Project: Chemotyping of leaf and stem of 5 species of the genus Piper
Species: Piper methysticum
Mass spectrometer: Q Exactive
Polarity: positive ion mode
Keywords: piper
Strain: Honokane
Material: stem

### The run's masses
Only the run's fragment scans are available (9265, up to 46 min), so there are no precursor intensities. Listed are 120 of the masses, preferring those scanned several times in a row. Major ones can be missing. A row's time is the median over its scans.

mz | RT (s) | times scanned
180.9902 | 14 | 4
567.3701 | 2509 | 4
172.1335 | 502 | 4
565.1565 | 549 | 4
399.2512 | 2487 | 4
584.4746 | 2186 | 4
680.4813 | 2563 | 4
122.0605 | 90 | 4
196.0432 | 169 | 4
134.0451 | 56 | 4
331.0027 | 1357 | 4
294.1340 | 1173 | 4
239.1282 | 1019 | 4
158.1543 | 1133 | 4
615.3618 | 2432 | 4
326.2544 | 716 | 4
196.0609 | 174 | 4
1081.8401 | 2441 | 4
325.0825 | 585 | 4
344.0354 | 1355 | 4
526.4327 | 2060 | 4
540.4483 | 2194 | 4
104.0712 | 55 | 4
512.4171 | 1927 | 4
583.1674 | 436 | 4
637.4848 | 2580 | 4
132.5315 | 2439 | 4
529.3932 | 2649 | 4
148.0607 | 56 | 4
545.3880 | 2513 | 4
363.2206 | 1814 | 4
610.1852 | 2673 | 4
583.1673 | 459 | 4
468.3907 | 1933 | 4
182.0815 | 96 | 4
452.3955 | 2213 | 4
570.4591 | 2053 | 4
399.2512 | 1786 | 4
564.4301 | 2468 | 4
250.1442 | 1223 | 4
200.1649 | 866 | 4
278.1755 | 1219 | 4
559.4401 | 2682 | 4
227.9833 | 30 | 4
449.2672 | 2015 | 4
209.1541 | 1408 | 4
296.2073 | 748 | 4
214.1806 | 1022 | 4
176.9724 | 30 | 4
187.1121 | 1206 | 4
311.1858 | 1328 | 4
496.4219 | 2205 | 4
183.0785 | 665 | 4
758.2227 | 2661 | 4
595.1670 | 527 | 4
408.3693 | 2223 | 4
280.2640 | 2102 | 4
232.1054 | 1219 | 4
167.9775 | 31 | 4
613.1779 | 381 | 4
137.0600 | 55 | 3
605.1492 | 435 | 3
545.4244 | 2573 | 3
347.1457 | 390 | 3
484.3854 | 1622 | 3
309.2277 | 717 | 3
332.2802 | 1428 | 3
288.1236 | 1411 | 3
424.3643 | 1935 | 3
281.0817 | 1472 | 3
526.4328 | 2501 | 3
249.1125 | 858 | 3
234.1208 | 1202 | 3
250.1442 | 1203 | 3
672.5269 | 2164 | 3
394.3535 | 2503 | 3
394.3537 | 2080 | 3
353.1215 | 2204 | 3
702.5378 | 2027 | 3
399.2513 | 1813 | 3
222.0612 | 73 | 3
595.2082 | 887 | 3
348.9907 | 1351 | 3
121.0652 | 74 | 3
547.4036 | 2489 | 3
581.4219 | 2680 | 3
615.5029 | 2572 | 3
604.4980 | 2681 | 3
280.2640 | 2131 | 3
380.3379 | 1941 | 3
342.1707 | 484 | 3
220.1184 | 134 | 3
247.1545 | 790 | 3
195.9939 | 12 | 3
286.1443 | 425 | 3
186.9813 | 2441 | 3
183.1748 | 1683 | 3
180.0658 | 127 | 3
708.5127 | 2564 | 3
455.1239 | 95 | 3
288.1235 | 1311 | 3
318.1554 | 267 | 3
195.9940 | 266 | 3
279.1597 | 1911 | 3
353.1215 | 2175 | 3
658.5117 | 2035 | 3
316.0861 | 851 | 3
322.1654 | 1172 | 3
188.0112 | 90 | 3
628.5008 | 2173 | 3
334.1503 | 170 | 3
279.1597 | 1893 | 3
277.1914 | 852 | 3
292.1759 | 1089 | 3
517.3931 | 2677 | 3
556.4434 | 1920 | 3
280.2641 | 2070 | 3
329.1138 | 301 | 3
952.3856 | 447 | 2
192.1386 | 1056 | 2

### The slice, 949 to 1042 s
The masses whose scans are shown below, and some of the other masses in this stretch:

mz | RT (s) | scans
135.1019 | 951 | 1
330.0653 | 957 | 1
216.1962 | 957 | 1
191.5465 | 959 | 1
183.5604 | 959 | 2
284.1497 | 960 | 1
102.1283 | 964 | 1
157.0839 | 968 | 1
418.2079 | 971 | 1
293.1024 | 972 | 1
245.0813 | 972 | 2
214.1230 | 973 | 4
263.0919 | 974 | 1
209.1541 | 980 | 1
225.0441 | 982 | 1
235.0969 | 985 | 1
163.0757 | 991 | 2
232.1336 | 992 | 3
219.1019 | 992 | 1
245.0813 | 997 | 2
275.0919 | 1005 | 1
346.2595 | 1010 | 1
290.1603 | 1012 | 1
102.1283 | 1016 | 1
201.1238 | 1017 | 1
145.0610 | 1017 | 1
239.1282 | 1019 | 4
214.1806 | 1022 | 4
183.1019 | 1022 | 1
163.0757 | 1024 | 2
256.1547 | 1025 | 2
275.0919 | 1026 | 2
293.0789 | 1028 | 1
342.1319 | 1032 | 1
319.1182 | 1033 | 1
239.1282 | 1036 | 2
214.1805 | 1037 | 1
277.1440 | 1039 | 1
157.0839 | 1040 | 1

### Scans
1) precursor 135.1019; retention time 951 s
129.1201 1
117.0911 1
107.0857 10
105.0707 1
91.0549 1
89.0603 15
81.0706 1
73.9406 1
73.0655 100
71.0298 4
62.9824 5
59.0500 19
Tentatively 2-(2-Ethoxyethoxy)ethanol, CCOCCOCCO or a related isomer (C6H14O3, [M+H]+). Class: Organooxygen compounds.
Fragment ions: 89.0603: C4H9O2+ loss of C2H6O; 73.0655: C4H9O+ loss of C2H6O2; 59.0500: C3H7O+ loss of C3H8O2
Ranked candidates for C6H14O3 [M+H]+: 2-(2-Ethoxyethoxy)ethanol, CCOCCOCCO (0.47); none of these (0.53)

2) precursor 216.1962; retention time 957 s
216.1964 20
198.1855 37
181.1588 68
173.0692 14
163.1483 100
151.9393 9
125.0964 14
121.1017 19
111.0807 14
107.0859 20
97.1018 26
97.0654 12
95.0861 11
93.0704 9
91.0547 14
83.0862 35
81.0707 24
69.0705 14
The ion is C12H26NO2+.
Fragment ions: 216.1964: precursor; 198.1855: C12H24NO+ loss of H2O; 181.1588: C12H21O+ loss of H2O + NH3; 163.1483: C12H19+ loss of 2 H2O + NH3; 121.1017: C9H13+; 111.0807: C7H11O+; 107.0859: C8H11+; 97.1018: C7H13+ loss of C5H13NO2; 97.0654: C6H9O+; 95.0861: C7H11+; 93.0704: C7H9+; 91.0547: C7H7+; 83.0862: C6H11+ loss of C6H15NO2; 81.0707: C6H9+; 69.0705: C5H9+ loss of C7H17NO2

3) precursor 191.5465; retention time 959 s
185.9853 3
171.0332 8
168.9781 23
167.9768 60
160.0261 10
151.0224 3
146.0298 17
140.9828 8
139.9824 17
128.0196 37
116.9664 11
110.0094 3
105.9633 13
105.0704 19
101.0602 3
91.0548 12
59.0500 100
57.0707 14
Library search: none. No formula scored well.

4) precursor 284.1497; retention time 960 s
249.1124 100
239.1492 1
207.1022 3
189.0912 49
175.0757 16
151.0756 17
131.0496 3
Tentative composition C14H22NO5+.
Fragment ions: 249.1124: C14H17O4+ loss of H2O + NH3; 189.0912: C12H13O2+; 175.0757: C11H11O2+; 151.0756: C9H11O2+ loss of C5H11NO3

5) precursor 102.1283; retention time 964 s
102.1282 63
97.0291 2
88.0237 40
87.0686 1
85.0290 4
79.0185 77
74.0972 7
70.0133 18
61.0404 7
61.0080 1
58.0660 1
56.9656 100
Tentative composition C6H16N+. This spectrum alone may not be enough to confirm it. Some main peaks are unassigned, so the spectrum may be mixed.

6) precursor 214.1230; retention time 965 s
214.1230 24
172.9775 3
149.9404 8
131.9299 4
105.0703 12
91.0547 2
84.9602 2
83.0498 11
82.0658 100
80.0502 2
The ion is C14H16NO+.
Fragment ions: 214.1230: precursor; 105.0703: C8H9+ loss of C6H7NO; 83.0498: C5H7O+ loss of C9H9N; 82.0658: C5H8N+ loss of C9H8O
Ranked candidates for C14H17NO2 [M+H-H2O]+: O=C(CCc1ccccc1)N1C=CC(O)CC1 (0.17); none of these (0.83)

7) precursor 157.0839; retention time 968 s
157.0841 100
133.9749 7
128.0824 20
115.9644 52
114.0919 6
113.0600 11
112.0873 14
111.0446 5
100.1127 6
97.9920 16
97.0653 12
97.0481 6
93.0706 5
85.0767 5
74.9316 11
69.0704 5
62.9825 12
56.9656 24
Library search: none. No formula scored well. Small ions: 128.0824 C5H10N3O+, 113.0600 C6H9O2+, 112.0873 C5H10N3+, 111.0446 C6H7O2+.

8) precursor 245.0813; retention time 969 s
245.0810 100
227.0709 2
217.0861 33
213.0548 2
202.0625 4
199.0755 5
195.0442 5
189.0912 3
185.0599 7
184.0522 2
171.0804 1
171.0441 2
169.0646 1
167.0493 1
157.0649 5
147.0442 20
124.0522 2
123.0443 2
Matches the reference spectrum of 6-[2-(4-Hydroxyphenyl)ethenyl]-4-methoxypyran-2-one. Formula C14H12O4, ion [M+H]+, structure COc1cc(C=Cc2ccc(O)cc2)oc(=O)c1. Compound class: Phenylpropanoids and polyketides > Kavalactones.
Fragment ions: 245.0810: precursor; 227.0709: C14H11O3+ loss of H2O; 217.0861: C13H13O3+ loss of CO; 213.0548: C13H9O3+ loss of CH4O; 202.0625: C12H10O3+•; 199.0755: C13H11O2+ loss of CH2O2; 195.0442: C13H7O2+; 189.0912: C12H13O2+ loss of C2O2; 185.0599: C12H9O2+ loss of C2H4O2; 171.0804: C12H11O+ loss of C2H2O3; 171.0441: C11H7O2+ loss of C3H6O2; 169.0646: C12H9O+ loss of C2H4O3; 167.0493: C12H7O+ loss of C2H6O3; 157.0649: C11H9O+ loss of C3H4O3; 147.0442: C9H7O2+ loss of C5H6O2; 123.0443: C7H7O2+ loss of C7H6O2

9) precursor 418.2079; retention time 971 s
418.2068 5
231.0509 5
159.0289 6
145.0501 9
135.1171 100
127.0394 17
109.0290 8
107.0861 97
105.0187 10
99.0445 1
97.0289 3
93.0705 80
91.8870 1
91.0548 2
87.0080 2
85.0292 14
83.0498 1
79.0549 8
Ion C19H32NO9+, likely [M+NH4]+ of C19H28O9; structure open. Class: Prenol lipids.
Fragment ions: 418.2068: precursor; 231.0509: C9H11O7+ loss of C10H21NO2; 159.0289: C6H7O5+; 145.0501: C6H9O4+; 135.1171: C10H15+; 127.0394: C6H7O3+; 109.0290: C6H5O2+; 107.0861: C8H11+; 105.0187: C3H5O4+; 93.0705: C7H9+; 85.0292: C4H5O2+; 79.0549: C6H7+

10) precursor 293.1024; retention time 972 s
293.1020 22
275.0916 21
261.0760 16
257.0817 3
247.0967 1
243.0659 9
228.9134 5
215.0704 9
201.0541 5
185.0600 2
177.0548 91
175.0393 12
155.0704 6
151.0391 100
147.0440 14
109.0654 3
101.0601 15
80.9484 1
Level 3: related to the [M+H]+ ion of 7,8-dihydromethysticin, COC1=CC(=O)OC(CCc2ccc3c(c2)OCO3)C1, with +O (+15.9949 Da). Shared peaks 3, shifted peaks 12. Likely C15H16O6, observed as [M+H]+. Suggests an extra oxygen (hydroxylated or oxidized form). Treat the relationship as a lead only.
Fragment ions: 293.1020: precursor; 275.0916: C15H15O5+ loss of H2O; 257.0817: C15H13O4+ loss of 2 H2O; 247.0967: C14H15O4+ loss of CH2O2; 243.0659: C14H11O4+; 215.0704: C13H11O3+ loss of C2H6O3; 201.0541: C12H9O3+ loss of C3H8O3; 185.0600: C12H9O2+ loss of C3H8O4; 177.0548: C10H9O3+ loss of C5H8O3; 175.0393: C10H7O3+ loss of C5H10O3; 151.0391: C8H7O3+ loss of C7H10O3; 147.0440: C9H7O2+ loss of C6H10O4; 109.0654: C7H9O+ loss of C8H8O5; 101.0601: C5H9O2+ loss of C10H8O4

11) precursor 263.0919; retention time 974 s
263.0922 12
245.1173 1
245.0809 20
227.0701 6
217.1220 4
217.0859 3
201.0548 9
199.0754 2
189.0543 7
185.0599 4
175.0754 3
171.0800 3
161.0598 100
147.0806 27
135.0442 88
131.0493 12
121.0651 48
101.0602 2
[M+H]+ of C14H14O5; best candidate, uncertain: O=C1C=C(O)CC(CCc2ccc3c(c2)OCO3)O1.
Fragment ions: 263.0922: precursor; 245.0809: C14H13O4+ loss of H2O; 227.0701: C14H11O3+ loss of 2 H2O; 201.0548: C12H9O3+ loss of C2H6O2; 189.0543: C11H9O3+ loss of C3H6O2; 161.0598: C10H9O2+ loss of C4H6O3; 147.0806: C10H11O+ loss of C4H4O4; 135.0442: C8H7O2+ loss of C6H8O3; 131.0493: C9H7O+ loss of C5H8O4; 121.0651: C8H9O+ loss of C6H6O4
Ranked candidates for C14H14O5 [M+H]+: O=C1C=C(O)CC(CCc2ccc3c(c2)OCO3)O1 (0.58); 4-acetyl-5-(1,3-benzodioxol-5-ylmethyl)oxolan-2-one, CC(=O)C1CC(=O)OC1Cc1ccc2c(c1)OCO2 (0.11); none of these (0.31)

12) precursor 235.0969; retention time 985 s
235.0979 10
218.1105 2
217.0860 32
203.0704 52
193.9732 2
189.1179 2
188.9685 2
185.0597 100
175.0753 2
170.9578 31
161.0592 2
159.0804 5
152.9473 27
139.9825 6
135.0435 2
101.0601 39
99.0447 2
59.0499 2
The ion is C13H15O4+.
Fragment ions: 235.0979: precursor; 217.0860: C13H13O3+ loss of H2O; 203.0704: C12H11O3+ loss of CH4O; 185.0597: C12H9O2+; 159.0804: C11H11O+ loss of C2H4O3; 101.0601: C5H9O2+ loss of C8H6O2

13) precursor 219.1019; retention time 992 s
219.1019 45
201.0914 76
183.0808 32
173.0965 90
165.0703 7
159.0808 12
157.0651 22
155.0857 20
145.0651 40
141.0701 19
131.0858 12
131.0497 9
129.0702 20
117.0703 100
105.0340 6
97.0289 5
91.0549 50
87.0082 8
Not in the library, but it fragments like Dihydrokavain (COC1=CC(=O)OC(CCc2ccccc2)C1) offset by -14.0157 = -CH2. 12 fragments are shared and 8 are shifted. Ion C13H15O3+, neutral C13H14O3. Reads as one CH2 fewer (demethylated form or lower homolog). The formula is firmer than the structure.
Fragment ions: 219.1019: precursor; 201.0914: C13H13O2+ loss of H2O; 183.0808: C13H11O+ loss of 2 H2O; 173.0965: C12H13O+ loss of CH2O2; 165.0703: C13H9+ loss of 3 H2O; 159.0808: C11H11O+ loss of C2H4O2; 157.0651: C11H9O+ loss of C2H6O2; 155.0857: C12H11+ loss of CH2O2 + H2O; 145.0651: C10H9O+ loss of C3H6O2; 141.0701: C11H9+ loss of C2H6O3; 131.0858: C10H11+ loss of C3H4O3; 131.0497: C9H7O+ loss of C4H8O2; 129.0702: C10H9+ loss of C3H6O3; 117.0703: C9H9+ loss of C4H6O3; 105.0340: C7H5O+ loss of C6H10O2; 97.0289: C5H5O2+ loss of C8H10O; 91.0549: C7H7+ loss of C6H8O3

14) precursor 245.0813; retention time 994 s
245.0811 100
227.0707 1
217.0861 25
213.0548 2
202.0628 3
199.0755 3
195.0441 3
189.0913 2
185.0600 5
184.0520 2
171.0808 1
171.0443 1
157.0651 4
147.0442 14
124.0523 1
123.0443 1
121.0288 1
Putatively 6-[2-(4-Hydroxyphenyl)ethenyl]-4-methoxypyran-2-one (C14H12O4, [M+H]+): COc1cc(C=Cc2ccc(O)cc2)oc(=O)c1. (Phenylpropanoids and polyketides / Kavalactones).
Fragment ions: 245.0811: precursor; 227.0707: C14H11O3+ loss of H2O; 217.0861: C13H13O3+ loss of CO; 213.0548: C13H9O3+ loss of CH4O; 202.0628: C12H10O3+•; 199.0755: C13H11O2+ loss of CH2O2; 195.0441: C13H7O2+; 189.0913: C12H13O2+ loss of C2O2; 185.0600: C12H9O2+ loss of C2H4O2; 171.0808: C12H11O+ loss of C2H2O3; 171.0443: C11H7O2+ loss of C3H6O2; 157.0651: C11H9O+ loss of C3H4O3; 147.0442: C9H7O2+ loss of C5H6O2; 123.0443: C7H7O2+ loss of C7H6O2; 121.0288: C7H5O2+ loss of C7H8O2

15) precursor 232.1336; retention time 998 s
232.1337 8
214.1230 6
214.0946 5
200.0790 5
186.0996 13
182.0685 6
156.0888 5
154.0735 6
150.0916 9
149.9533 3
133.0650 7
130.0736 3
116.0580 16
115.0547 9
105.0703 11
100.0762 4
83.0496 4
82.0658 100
Ion C14H18NO2+, likely [M+H]+ of C14H17NO2; structure open.
Fragment ions: 232.1337: precursor; 214.1230: C14H16NO+ loss of H2O; 150.0916: C9H12NO+ loss of C5H6O; 133.0650: C9H9O+ loss of C5H9NO; 115.0547: C9H7+ loss of C5H11NO2; 105.0703: C8H9+ loss of C6H9NO2; 83.0496: C5H7O+ loss of C9H11NO; 82.0658: C5H8N+ loss of C9H10O2

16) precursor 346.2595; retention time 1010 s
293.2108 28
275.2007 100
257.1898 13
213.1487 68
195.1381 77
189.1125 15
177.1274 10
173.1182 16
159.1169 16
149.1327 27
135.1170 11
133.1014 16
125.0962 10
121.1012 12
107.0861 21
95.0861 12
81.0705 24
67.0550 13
Ion C18H36NO5+, likely [M+NH4]+ of C18H32O5; structure open. Class: Fatty Acyls.
Fragment ions: 293.2108: C18H29O3+ loss of 2 H2O + NH3; 275.2007: C18H27O2+; 257.1898: C18H25O+; 213.1487: C12H21O3+ loss of C6H15NO2; 189.1125: C9H17O4+ loss of C9H19NO; 177.1274: C12H17O+; 173.1182: C9H17O3+ loss of C9H19NO2; 159.1169: C12H15+; 149.1327: C11H17+; 135.1170: C10H15+; 133.1014: C10H13+; 125.0962: C8H13O+; 121.1012: C9H13+; 107.0861: C8H11+; 95.0861: C7H11+; 81.0705: C6H9+; 67.0550: C5H7+

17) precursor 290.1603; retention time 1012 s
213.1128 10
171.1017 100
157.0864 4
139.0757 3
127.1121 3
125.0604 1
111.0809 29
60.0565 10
Ion C13H24NO6+, likely [M+NH4]+ of C13H20O6; structure open. Class: Carboxylic acids and derivatives.
Fragment ions: 213.1128: C11H17O4+ loss of C2H7NO2; 171.1017: C9H15O3+ loss of C4H9NO3; 111.0809: C7H11O+ loss of C6H13NO5

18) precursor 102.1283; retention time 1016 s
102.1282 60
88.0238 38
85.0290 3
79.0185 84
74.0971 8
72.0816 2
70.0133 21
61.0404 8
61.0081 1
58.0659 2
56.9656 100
Tentative composition C6H16N+. This spectrum alone may not be enough to confirm it. Some main peaks are unassigned, so the spectrum may be mixed.

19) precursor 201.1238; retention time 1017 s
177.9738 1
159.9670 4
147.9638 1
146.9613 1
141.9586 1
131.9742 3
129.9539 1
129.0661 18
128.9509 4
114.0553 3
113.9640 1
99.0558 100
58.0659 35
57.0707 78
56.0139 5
The ion is C9H17N2O3+.
Fragment ions: 129.0661: C5H9N2O2+ loss of C4H8O; 99.0558: C4H7N2O+ loss of C5H10O2; 58.0659: C3H8N+ loss of C6H9NO3; 57.0707: C4H9+ loss of C5H8N2O3; 56.0139: C2H2NO+ loss of C7H15NO2

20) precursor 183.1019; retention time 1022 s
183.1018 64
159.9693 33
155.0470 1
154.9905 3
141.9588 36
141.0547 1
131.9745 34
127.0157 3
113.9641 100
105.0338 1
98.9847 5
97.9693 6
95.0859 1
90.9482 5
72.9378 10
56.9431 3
Reads as inorganic or metal-containing ion.

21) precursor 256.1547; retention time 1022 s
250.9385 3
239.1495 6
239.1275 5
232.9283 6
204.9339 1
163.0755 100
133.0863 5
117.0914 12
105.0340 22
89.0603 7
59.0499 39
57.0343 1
Ion C13H22NO4+, likely [M+NH4]+ of C13H18O4; structure open. Class: Benzene and substituted derivatives.
Fragment ions: 239.1275: C13H19O4+ loss of NH3; 163.0755: C10H11O2+; 133.0863: C6H13O3+ loss of C7H9NO; 117.0914: C6H13O2+ loss of C7H9NO2; 105.0340: C7H5O+; 89.0603: C4H9O2+ loss of C9H13NO2; 59.0499: C3H7O+ loss of C10H15NO3
Ranked candidates for C13H18O4 [M+NH4]+: 1-(2-hydroxypropoxy)propan-2-yl benzoate, CC(O)COCC(C)OC(=O)c1ccccc1 (0.13); 1-(1-hydroxypropan-2-yloxy)propan-2-yl benzoate, CC(CO)OCC(C)OC(=O)c1ccccc1 (0.10); 2-(2-hydroxypropoxy)propyl benzoate, CC(O)COC(C)COC(=O)c1ccccc1 (0.04); 2-(1-hydroxypropan-2-yloxy)propyl benzoate, CC(CO)OC(C)COC(=O)c1ccccc1 (0.03); none of these (0.70)

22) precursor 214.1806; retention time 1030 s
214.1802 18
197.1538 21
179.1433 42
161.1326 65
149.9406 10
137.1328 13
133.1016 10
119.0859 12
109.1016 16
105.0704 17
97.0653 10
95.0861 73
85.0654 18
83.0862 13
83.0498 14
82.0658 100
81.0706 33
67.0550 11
Ion C12H24NO2+, likely [M+H]+ of C12H23NO2; structure open.
Fragment ions: 214.1802: precursor; 197.1538: C12H21O2+ loss of NH3; 179.1433: C12H19O+ loss of H2O + NH3; 161.1326: C12H17+ loss of 2 H2O + NH3; 137.1328: C10H17+ loss of C2H7NO2; 133.1016: C10H13+; 119.0859: C9H11+; 109.1016: C8H13+ loss of C4H11NO2; 105.0704: C8H9+; 97.0653: C6H9O+ loss of C6H15NO; 95.0861: C7H11+ loss of C5H13NO2; 85.0654: C5H9O+ loss of C7H15NO; 83.0862: C6H11+ loss of C6H13NO2; 83.0498: C5H7O+ loss of C7H17NO; 82.0658: C5H8N+ loss of C7H16O2; 81.0706: C6H9+ loss of C6H15NO2; 67.0550: C5H7+ loss of C7H17NO2

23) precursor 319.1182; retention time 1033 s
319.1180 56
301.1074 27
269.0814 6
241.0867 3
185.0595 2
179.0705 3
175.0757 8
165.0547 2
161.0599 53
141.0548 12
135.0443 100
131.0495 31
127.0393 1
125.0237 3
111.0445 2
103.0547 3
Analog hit: 7,8-dihydromethysticin | COC1=CC(=O)OC(CCc2ccc3c(c2)OCO3)C1 | [M+H]+ | delta +42.0106 | +C2H2O. (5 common, 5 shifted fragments) Likely C17H18O6, observed as [M+H]+. Treat the relationship as a lead only.
Fragment ions: 319.1180: precursor; 301.1074: C17H17O5+ loss of H2O; 269.0814: C16H13O4+; 241.0867: C15H13O3+ loss of C2H6O3; 185.0595: C12H9O2+ loss of C5H10O4; 179.0705: C10H11O3+ loss of C7H8O3; 165.0547: C9H9O3+ loss of C8H10O3; 161.0599: C10H9O2+ loss of C7H10O4; 135.0443: C8H7O2+ loss of C9H12O4; 131.0495: C9H7O+ loss of C8H12O5; 103.0547: C8H7+

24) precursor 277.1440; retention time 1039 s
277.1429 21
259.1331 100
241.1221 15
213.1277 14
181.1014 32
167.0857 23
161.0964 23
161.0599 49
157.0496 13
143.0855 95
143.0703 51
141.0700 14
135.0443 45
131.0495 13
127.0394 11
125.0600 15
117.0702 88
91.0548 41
The ion is C16H21O4+.
Fragment ions: 277.1429: precursor; 259.1331: C16H19O3+ loss of H2O; 241.1221: C16H17O2+ loss of 2 H2O; 213.1277: C15H17O+ loss of CH2O2 + H2O; 181.1014: C14H13+; 167.0857: C13H11+; 161.0964: C11H13O+ loss of C5H8O3; 161.0599: C10H9O2+ loss of C6H12O2; 157.0496: C7H9O4+ loss of C9H12; 143.0855: C11H11+ loss of C5H10O4; 143.0703: C7H11O3+ loss of C9H10O; 141.0700: C11H9+ loss of C5H12O4; 135.0443: C8H7O2+ loss of C8H14O2; 131.0495: C9H7O+ loss of C7H14O3; 127.0394: C6H7O3+ loss of C10H14O; 125.0600: C7H9O2+ loss of C9H12O2; 117.0702: C9H9+ loss of C7H12O4; 91.0548: C7H7+ loss of C9H14O4

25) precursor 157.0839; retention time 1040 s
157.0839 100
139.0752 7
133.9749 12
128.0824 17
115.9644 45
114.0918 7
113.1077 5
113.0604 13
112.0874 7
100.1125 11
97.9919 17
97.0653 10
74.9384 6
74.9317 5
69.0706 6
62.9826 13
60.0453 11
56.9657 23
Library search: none. No formula scored well. Small ions: 128.0824 C5H10N3O+, 113.0604 C6H9O2+, 112.0874 C5H10N3+.

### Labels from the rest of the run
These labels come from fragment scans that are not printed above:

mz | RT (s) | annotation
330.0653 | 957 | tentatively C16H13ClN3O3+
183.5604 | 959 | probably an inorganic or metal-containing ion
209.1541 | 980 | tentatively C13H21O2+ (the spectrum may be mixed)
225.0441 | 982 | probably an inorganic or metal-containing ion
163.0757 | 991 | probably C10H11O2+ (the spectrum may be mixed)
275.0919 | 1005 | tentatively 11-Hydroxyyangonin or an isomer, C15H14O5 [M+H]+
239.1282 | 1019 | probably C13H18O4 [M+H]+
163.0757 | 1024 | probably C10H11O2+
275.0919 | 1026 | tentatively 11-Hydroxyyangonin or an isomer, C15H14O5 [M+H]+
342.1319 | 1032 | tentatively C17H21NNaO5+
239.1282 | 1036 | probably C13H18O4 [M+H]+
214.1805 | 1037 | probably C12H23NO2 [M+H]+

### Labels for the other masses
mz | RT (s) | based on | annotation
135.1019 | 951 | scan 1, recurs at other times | tentatively 2-(2-Ethoxyethoxy)ethanol or an isomer, C6H14O3 [M+H]+, usually a lab contaminant (perhaps background, or a peak's tail)
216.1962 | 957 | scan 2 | C12H26NO2+
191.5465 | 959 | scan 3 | unknown
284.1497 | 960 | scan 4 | tentatively C14H22NO5+
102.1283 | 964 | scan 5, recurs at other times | tentatively C6H16N+ (the spectrum may be mixed) (perhaps background, or a peak's tail)
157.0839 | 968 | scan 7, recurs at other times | unknown (perhaps background, or a peak's tail)
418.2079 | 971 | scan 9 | probably C19H28O9 [M+NH4]+
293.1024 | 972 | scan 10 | probably C15H16O6 [M+H]+
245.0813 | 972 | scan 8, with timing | putatively 6-[2-(4-Hydroxyphenyl)ethenyl]-4-methoxypyran-2-one, C14H12O4 [M+H]+, though it may just be [M+H-H2O]+ of the molecule that gives 263.0919 (tentatively O=C1C=C(O)CC(CCc2ccc3c(c2)OCO3)O1)
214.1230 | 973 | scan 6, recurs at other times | C14H16NO+ (perhaps background, or a peak's tail)
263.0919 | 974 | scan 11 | tentatively O=C1C=C(O)CC(CCc2ccc3c(c2)OCO3)O1, C14H14O5 [M+H]+
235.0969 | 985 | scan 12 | C13H15O4+
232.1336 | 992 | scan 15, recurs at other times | probably C14H17NO2 [M+H]+ (perhaps background, or a peak's tail)
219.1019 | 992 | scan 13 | C13H15O3+
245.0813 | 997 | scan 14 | putatively 6-[2-(4-Hydroxyphenyl)ethenyl]-4-methoxypyran-2-one, C14H12O4 [M+H]+
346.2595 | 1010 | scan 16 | probably C18H32O5 [M+NH4]+
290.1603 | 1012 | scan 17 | probably C13H20O6 [M+NH4]+
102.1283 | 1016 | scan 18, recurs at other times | tentatively C6H16N+ (the spectrum may be mixed) (perhaps background, or a peak's tail)
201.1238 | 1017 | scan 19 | C9H17N2O3+
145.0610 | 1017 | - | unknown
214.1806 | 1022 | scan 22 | probably C12H23NO2 [M+H]+
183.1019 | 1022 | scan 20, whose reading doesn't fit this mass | unknown
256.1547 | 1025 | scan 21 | probably C13H18O4 [M+NH4]+
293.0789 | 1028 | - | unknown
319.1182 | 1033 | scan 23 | probably C17H18O6 [M+H]+
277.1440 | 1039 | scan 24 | C16H21O4+
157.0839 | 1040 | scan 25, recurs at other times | unknown (perhaps background, or a peak's tail)